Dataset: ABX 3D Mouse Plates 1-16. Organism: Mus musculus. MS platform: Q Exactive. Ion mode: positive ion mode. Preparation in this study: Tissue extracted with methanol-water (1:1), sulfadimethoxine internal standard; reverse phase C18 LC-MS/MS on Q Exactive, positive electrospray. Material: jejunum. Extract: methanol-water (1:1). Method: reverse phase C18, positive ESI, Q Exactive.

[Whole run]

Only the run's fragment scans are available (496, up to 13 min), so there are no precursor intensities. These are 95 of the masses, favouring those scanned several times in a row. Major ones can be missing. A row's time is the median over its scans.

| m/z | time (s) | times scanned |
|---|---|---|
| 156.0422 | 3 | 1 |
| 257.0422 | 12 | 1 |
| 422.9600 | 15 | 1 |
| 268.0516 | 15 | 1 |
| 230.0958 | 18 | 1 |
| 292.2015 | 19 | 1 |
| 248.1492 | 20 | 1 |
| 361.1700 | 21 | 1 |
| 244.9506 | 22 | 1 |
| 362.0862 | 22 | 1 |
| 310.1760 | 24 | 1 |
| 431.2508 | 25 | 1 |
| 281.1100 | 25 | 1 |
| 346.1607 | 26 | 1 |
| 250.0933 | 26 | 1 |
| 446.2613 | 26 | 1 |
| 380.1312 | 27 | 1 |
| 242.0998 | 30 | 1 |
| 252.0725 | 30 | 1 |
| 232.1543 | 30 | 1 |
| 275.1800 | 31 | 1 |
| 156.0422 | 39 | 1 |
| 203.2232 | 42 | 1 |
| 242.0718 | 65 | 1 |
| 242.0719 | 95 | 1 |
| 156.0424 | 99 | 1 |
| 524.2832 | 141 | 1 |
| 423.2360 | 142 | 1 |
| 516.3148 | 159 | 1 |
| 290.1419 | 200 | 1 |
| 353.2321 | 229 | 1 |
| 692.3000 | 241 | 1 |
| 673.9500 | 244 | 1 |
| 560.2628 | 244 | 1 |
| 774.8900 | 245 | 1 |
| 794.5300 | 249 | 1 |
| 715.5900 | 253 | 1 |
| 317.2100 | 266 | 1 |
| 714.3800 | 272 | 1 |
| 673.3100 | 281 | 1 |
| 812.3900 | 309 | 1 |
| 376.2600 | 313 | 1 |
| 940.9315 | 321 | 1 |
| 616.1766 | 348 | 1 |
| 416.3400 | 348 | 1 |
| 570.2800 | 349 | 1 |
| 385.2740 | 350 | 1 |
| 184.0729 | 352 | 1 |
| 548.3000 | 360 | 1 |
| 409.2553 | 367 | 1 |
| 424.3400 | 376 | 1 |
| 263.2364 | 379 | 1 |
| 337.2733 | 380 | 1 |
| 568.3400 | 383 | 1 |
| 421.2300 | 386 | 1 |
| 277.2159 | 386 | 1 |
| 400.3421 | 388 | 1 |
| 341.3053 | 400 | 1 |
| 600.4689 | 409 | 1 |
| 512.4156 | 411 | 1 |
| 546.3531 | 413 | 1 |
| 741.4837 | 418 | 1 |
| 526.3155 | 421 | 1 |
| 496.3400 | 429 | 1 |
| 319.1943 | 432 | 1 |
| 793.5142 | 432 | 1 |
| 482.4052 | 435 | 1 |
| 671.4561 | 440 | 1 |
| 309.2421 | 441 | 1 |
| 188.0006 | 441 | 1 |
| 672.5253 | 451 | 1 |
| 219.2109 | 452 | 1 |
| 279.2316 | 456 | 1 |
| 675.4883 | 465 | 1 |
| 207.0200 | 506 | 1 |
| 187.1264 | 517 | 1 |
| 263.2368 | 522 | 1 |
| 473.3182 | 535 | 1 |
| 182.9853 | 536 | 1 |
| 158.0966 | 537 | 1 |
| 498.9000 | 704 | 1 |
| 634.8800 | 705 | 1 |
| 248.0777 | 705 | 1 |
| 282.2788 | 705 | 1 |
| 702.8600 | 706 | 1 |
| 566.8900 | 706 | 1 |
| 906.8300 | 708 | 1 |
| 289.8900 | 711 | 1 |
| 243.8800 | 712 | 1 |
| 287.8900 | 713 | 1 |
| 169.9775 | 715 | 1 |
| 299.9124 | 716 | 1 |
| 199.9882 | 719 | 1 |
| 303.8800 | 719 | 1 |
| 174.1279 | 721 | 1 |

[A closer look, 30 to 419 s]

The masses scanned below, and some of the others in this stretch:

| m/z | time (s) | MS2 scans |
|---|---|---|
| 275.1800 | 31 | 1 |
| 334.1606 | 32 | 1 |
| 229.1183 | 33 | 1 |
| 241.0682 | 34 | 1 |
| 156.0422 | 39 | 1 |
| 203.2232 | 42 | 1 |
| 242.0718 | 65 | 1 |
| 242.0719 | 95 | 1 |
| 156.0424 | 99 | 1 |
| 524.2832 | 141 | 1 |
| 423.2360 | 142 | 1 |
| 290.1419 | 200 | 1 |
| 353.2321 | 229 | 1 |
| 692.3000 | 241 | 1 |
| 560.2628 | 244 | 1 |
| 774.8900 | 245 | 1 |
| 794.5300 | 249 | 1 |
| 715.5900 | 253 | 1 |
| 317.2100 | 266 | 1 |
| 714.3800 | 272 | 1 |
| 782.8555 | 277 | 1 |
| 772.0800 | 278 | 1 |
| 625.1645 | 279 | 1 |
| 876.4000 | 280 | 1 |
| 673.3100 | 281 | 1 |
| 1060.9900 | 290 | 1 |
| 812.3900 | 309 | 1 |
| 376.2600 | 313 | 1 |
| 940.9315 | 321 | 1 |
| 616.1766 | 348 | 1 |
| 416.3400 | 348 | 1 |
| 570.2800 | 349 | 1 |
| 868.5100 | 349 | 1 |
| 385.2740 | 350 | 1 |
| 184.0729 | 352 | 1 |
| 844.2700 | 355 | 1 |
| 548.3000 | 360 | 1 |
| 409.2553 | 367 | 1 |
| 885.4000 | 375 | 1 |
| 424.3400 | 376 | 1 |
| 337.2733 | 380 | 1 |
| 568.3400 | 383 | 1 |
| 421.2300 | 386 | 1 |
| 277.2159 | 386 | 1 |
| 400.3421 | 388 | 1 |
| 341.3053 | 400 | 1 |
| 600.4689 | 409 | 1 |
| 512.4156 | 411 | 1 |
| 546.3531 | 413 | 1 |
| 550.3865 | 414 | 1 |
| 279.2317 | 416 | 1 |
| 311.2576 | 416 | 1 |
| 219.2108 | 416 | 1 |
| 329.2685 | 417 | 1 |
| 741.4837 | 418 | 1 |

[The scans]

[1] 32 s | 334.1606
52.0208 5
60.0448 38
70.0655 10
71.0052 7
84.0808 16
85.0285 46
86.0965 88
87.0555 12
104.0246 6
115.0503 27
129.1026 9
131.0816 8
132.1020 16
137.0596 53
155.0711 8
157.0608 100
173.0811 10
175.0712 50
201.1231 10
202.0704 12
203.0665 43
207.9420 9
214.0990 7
[M+H]+ of C13H23N3O7; a weak lead is Ser-Asp-Leu, CC(C)CC(NC(=O)C(CC(=O)O)NC(=O)C(N)CO)C(=O)O or something close to it. Likely class: Polypeptides.
Chance of each structure for C13H23N3O7 [M+H]+:
Ser-Asp-Leu, CC(C)CC(NC(=O)C(CC(=O)O)NC(=O)C(N)CO)C(=O)O, p=22%
Ser-Asp-Ile, CCC(C)C(NC(=O)C(CC(=O)O)NC(=O)C(N)CO)C(=O)O, p=8%
not listed, p=70%

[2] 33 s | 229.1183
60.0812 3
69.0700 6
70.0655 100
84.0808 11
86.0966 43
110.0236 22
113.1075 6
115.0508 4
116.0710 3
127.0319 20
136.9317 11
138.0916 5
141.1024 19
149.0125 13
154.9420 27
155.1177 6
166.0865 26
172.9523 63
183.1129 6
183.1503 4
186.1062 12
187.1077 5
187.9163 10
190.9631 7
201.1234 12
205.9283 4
Mass differences fit CO to 201.1234. Ion formula probably C10H17N2O4+. A better scan would help confirm this.

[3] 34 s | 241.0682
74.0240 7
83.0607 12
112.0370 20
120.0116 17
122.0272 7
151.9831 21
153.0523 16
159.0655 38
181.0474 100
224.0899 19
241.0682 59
Mass differences fit C2H4O2 to 181.0474. [M+Na]+ of C9H14O6, probably triacetin, CC(=O)OCC(COC(C)=O)OC(C)=O.
Chance of each structure for C9H14O6 [M+Na]+:
triacetin, CC(=O)OCC(COC(C)=O)OC(C)=O, p=85%
not listed, p=15%

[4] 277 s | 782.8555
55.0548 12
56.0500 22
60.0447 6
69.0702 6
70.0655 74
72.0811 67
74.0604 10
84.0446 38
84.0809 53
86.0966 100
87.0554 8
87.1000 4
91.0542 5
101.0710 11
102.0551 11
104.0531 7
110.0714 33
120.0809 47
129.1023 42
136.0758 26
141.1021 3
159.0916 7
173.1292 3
Fragments with one fitting formula: 120.0809 C8H10N+, 86.0966 C5H12N+, 84.0809 C5H10N+, 72.0811 C4H10N+, 70.0655 C4H8N+. Often a marker: 120.0809 (phenylalanine immonium), 86.0966 (leucine or isoleucine immonium), 84.0809 (lysine or pipecolate immonium); isomers are possible.

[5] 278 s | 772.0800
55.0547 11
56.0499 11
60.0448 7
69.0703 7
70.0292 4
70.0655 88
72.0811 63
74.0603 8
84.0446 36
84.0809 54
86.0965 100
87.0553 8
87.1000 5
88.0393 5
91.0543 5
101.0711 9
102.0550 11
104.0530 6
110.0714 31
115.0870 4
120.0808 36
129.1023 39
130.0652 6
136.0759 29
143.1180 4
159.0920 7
Fragments with one fitting formula: 129.1023 C6H13N2O+, 86.0965 C5H12N+, 84.0809 C5H10N+, 72.0811 C4H10N+, 70.0655 C4H8N+. Often a marker: 86.0965 (leucine or isoleucine immonium), 84.0809 (lysine or pipecolate immonium), 70.0655 (proline immonium); isomers are possible.

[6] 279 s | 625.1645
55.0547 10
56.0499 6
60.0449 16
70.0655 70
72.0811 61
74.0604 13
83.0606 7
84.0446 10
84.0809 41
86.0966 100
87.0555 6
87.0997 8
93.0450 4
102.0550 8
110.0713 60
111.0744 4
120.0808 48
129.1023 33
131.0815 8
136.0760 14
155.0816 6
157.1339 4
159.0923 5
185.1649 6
Fragments with one fitting formula: 120.0808 C8H10N+, 110.0713 C5H8N3+, 86.0966 C5H12N+, 72.0811 C4H10N+, 70.0655 C4H8N+. Often a marker: 120.0808 (phenylalanine immonium), 110.0713 (histidine immonium), 86.0966 (leucine or isoleucine immonium); isomers are possible.

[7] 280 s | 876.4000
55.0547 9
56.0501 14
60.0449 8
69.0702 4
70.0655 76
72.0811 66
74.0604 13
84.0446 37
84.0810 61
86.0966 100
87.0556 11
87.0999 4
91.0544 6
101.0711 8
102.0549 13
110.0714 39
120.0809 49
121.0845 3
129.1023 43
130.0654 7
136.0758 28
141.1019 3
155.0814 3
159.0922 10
Fragments with one fitting formula: 120.0809 C8H10N+, 86.0966 C5H12N+, 84.0810 C5H10N+, 72.0811 C4H10N+, 70.0655 C4H8N+. Often a marker: 120.0809 (phenylalanine immonium), 86.0966 (leucine or isoleucine immonium), 84.0810 (lysine or pipecolate immonium); isomers are possible.

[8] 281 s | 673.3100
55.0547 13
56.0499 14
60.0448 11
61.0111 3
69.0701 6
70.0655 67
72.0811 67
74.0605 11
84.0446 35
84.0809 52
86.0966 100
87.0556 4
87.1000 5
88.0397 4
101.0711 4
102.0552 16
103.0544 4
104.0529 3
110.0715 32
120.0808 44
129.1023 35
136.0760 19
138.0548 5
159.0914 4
Fragments with one fitting formula: 120.0808 C8H10N+, 86.0966 C5H12N+, 84.0809 C5H10N+, 72.0811 C4H10N+, 70.0655 C4H8N+. Often a marker: 120.0808 (phenylalanine immonium), 86.0966 (leucine or isoleucine immonium), 84.0809 (lysine or pipecolate immonium); isomers are possible.

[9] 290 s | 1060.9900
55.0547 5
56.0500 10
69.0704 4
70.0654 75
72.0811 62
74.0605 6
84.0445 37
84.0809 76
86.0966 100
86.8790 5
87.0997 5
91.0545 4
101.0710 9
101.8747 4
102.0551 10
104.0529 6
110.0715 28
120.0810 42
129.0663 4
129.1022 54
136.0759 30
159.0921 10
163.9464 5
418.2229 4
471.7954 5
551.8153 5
Fragments with one fitting formula: 129.1022 C6H13N2O+, 86.0966 C5H12N+, 84.0809 C5H10N+, 72.0811 C4H10N+, 70.0654 C4H8N+. Often a marker: 86.0966 (leucine or isoleucine immonium), 84.0809 (lysine or pipecolate immonium), 70.0654 (proline immonium); isomers are possible.

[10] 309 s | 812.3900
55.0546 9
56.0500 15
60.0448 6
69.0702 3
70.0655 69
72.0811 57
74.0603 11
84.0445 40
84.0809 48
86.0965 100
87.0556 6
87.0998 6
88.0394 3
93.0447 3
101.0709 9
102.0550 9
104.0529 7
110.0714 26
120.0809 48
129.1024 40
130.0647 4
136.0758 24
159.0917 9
Fragments with one fitting formula: 120.0809 C8H10N+, 86.0965 C5H12N+, 84.0809 C5H10N+, 72.0811 C4H10N+, 70.0655 C4H8N+. Often a marker: 120.0809 (phenylalanine immonium), 86.0965 (leucine or isoleucine immonium), 84.0809 (lysine or pipecolate immonium); isomers are possible.

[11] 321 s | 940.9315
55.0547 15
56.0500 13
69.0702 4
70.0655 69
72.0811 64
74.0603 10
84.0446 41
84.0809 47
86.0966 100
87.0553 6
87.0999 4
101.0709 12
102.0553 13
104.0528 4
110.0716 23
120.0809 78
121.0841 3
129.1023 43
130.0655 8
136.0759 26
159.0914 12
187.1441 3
Fragments with one fitting formula: 120.0809 C8H10N+, 86.0966 C5H12N+, 84.0809 C5H10N+, 72.0811 C4H10N+, 70.0655 C4H8N+. Often a marker: 120.0809 (phenylalanine immonium), 86.0966 (leucine or isoleucine immonium), 84.0809 (lysine or pipecolate immonium); isomers are possible.

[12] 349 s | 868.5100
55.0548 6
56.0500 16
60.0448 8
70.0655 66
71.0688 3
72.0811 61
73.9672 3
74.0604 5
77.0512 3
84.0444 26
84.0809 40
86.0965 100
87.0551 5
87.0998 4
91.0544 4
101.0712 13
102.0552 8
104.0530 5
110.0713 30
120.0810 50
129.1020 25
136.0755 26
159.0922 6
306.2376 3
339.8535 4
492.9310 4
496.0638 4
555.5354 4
Fragments with one fitting formula: 120.0810 C8H10N+, 86.0965 C5H12N+, 84.0809 C5H10N+, 72.0811 C4H10N+, 70.0655 C4H8N+. Often a marker: 120.0810 (phenylalanine immonium), 86.0965 (leucine or isoleucine immonium), 84.0809 (lysine or pipecolate immonium); isomers are possible.

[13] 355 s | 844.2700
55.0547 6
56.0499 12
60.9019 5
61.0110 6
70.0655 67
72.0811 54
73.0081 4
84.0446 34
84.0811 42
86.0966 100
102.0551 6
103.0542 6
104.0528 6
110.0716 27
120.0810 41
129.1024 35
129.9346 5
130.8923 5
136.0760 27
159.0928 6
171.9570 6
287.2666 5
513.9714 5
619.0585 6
Fragments with one fitting formula: 120.0810 C8H10N+, 86.0966 C5H12N+, 84.0811 C5H10N+, 72.0811 C4H10N+, 70.0655 C4H8N+. Often a marker: 120.0810 (phenylalanine immonium), 86.0966 (leucine or isoleucine immonium), 84.0811 (lysine or pipecolate immonium); isomers are possible.

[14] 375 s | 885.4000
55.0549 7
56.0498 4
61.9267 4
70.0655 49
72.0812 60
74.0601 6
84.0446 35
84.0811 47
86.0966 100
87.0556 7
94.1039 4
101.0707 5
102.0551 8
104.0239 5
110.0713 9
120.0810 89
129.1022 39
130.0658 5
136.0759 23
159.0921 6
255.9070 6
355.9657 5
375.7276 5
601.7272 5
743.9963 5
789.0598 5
Fragments with one fitting formula: 120.0810 C8H10N+, 86.0966 C5H12N+, 84.0811 C5H10N+, 72.0812 C4H10N+, 70.0655 C4H8N+. Often a marker: 120.0810 (phenylalanine immonium), 86.0966 (leucine or isoleucine immonium), 84.0811 (lysine or pipecolate immonium); isomers are possible.

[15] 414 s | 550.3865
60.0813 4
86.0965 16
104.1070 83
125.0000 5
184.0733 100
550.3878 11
lysophosphatidylcholine; LPC 20:1; C28H56NO7P; [M+H]+.

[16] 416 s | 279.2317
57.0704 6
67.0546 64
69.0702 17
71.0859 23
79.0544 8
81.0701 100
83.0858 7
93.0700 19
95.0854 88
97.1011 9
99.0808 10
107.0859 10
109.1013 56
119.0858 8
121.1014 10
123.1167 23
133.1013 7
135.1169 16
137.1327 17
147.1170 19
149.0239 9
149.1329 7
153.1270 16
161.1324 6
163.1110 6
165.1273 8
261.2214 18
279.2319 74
The ion is C18H31O2+. Likely class: Fatty Acyls.

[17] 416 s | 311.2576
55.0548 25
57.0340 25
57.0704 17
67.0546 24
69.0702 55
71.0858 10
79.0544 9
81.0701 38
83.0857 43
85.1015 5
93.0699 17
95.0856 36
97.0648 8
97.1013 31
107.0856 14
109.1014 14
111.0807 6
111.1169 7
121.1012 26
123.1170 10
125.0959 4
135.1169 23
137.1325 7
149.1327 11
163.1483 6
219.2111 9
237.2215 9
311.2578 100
The ion is C19H35O3+. Likely class: Glycerolipids.

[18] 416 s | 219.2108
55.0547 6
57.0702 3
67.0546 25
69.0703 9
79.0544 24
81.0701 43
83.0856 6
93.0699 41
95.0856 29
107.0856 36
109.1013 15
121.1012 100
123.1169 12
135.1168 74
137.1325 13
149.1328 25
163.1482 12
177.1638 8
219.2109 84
The ion is C16H27+. Possibly formed in the source.

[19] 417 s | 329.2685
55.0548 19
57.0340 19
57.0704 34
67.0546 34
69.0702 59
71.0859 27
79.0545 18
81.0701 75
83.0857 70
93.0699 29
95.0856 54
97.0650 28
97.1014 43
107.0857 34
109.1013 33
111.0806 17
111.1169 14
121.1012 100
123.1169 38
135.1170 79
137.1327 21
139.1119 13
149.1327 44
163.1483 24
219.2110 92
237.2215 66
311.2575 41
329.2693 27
Ion C19H37O4+, likely [M+H]+ of C19H36O4; structure open. Likely class: Glycerolipids.

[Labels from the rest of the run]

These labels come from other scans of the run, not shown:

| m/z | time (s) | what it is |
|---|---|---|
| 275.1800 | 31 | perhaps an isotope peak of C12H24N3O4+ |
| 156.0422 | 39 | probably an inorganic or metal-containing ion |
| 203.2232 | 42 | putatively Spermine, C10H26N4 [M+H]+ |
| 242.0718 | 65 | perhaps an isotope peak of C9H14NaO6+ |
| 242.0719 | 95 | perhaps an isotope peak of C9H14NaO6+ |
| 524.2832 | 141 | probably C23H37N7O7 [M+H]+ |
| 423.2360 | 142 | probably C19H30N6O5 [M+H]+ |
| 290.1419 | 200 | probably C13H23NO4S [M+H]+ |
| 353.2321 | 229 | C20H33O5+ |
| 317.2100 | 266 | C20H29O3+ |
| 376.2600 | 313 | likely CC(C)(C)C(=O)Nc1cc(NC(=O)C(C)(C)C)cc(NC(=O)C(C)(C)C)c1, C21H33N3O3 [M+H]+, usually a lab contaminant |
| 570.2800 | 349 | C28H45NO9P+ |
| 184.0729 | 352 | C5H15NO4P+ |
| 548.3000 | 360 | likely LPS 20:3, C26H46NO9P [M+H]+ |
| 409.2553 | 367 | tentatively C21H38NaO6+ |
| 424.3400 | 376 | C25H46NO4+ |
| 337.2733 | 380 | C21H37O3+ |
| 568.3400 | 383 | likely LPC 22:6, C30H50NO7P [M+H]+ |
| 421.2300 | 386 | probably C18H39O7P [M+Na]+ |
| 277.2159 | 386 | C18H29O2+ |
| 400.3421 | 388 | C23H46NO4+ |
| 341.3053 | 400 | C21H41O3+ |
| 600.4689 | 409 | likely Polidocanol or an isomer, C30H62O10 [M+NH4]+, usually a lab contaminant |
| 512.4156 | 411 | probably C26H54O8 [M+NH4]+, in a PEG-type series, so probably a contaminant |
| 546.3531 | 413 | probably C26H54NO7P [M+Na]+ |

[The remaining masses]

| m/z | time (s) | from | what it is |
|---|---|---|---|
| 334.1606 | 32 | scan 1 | tentatively Ser-Asp-Leu or an isomer, C13H23N3O7 [M+H]+ |
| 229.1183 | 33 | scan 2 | tentatively C10H17N2O4+ |
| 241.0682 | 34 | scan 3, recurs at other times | likely triacetin, C9H14O6 [M+Na]+ (perhaps background, or a peak's tail) |
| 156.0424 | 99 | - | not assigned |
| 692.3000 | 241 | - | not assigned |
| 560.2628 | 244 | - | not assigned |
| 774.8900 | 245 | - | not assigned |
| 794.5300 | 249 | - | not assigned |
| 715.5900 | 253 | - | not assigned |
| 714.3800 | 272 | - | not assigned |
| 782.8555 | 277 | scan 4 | not assigned |
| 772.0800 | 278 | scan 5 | not assigned |
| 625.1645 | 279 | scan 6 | not assigned |
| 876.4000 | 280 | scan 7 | not assigned |
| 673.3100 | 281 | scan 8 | not assigned |
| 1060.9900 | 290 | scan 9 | not assigned |
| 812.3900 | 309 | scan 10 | not assigned |
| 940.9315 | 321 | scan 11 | not assigned |
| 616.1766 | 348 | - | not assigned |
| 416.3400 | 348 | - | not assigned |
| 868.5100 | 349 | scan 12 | not assigned |
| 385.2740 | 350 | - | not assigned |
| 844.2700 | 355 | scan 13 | not assigned |
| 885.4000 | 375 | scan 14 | not assigned |
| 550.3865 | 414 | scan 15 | LPC 20:1, C28H56NO7P [M+H]+ |
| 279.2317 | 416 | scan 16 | C18H31O2+ |
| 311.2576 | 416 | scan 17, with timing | probably [M+H-H2O]+ of the molecule that gives 329.2685 (C19H36O4) |
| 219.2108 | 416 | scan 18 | C16H27+ |
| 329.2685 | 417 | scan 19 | probably C19H36O4 [M+H]+ |
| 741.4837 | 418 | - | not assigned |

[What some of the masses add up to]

- At 417 s, 2 masses probably come from one molecule, C19H36O4: 329.2685 [M+H]+ and 311.2576 [M+H-H2O]+.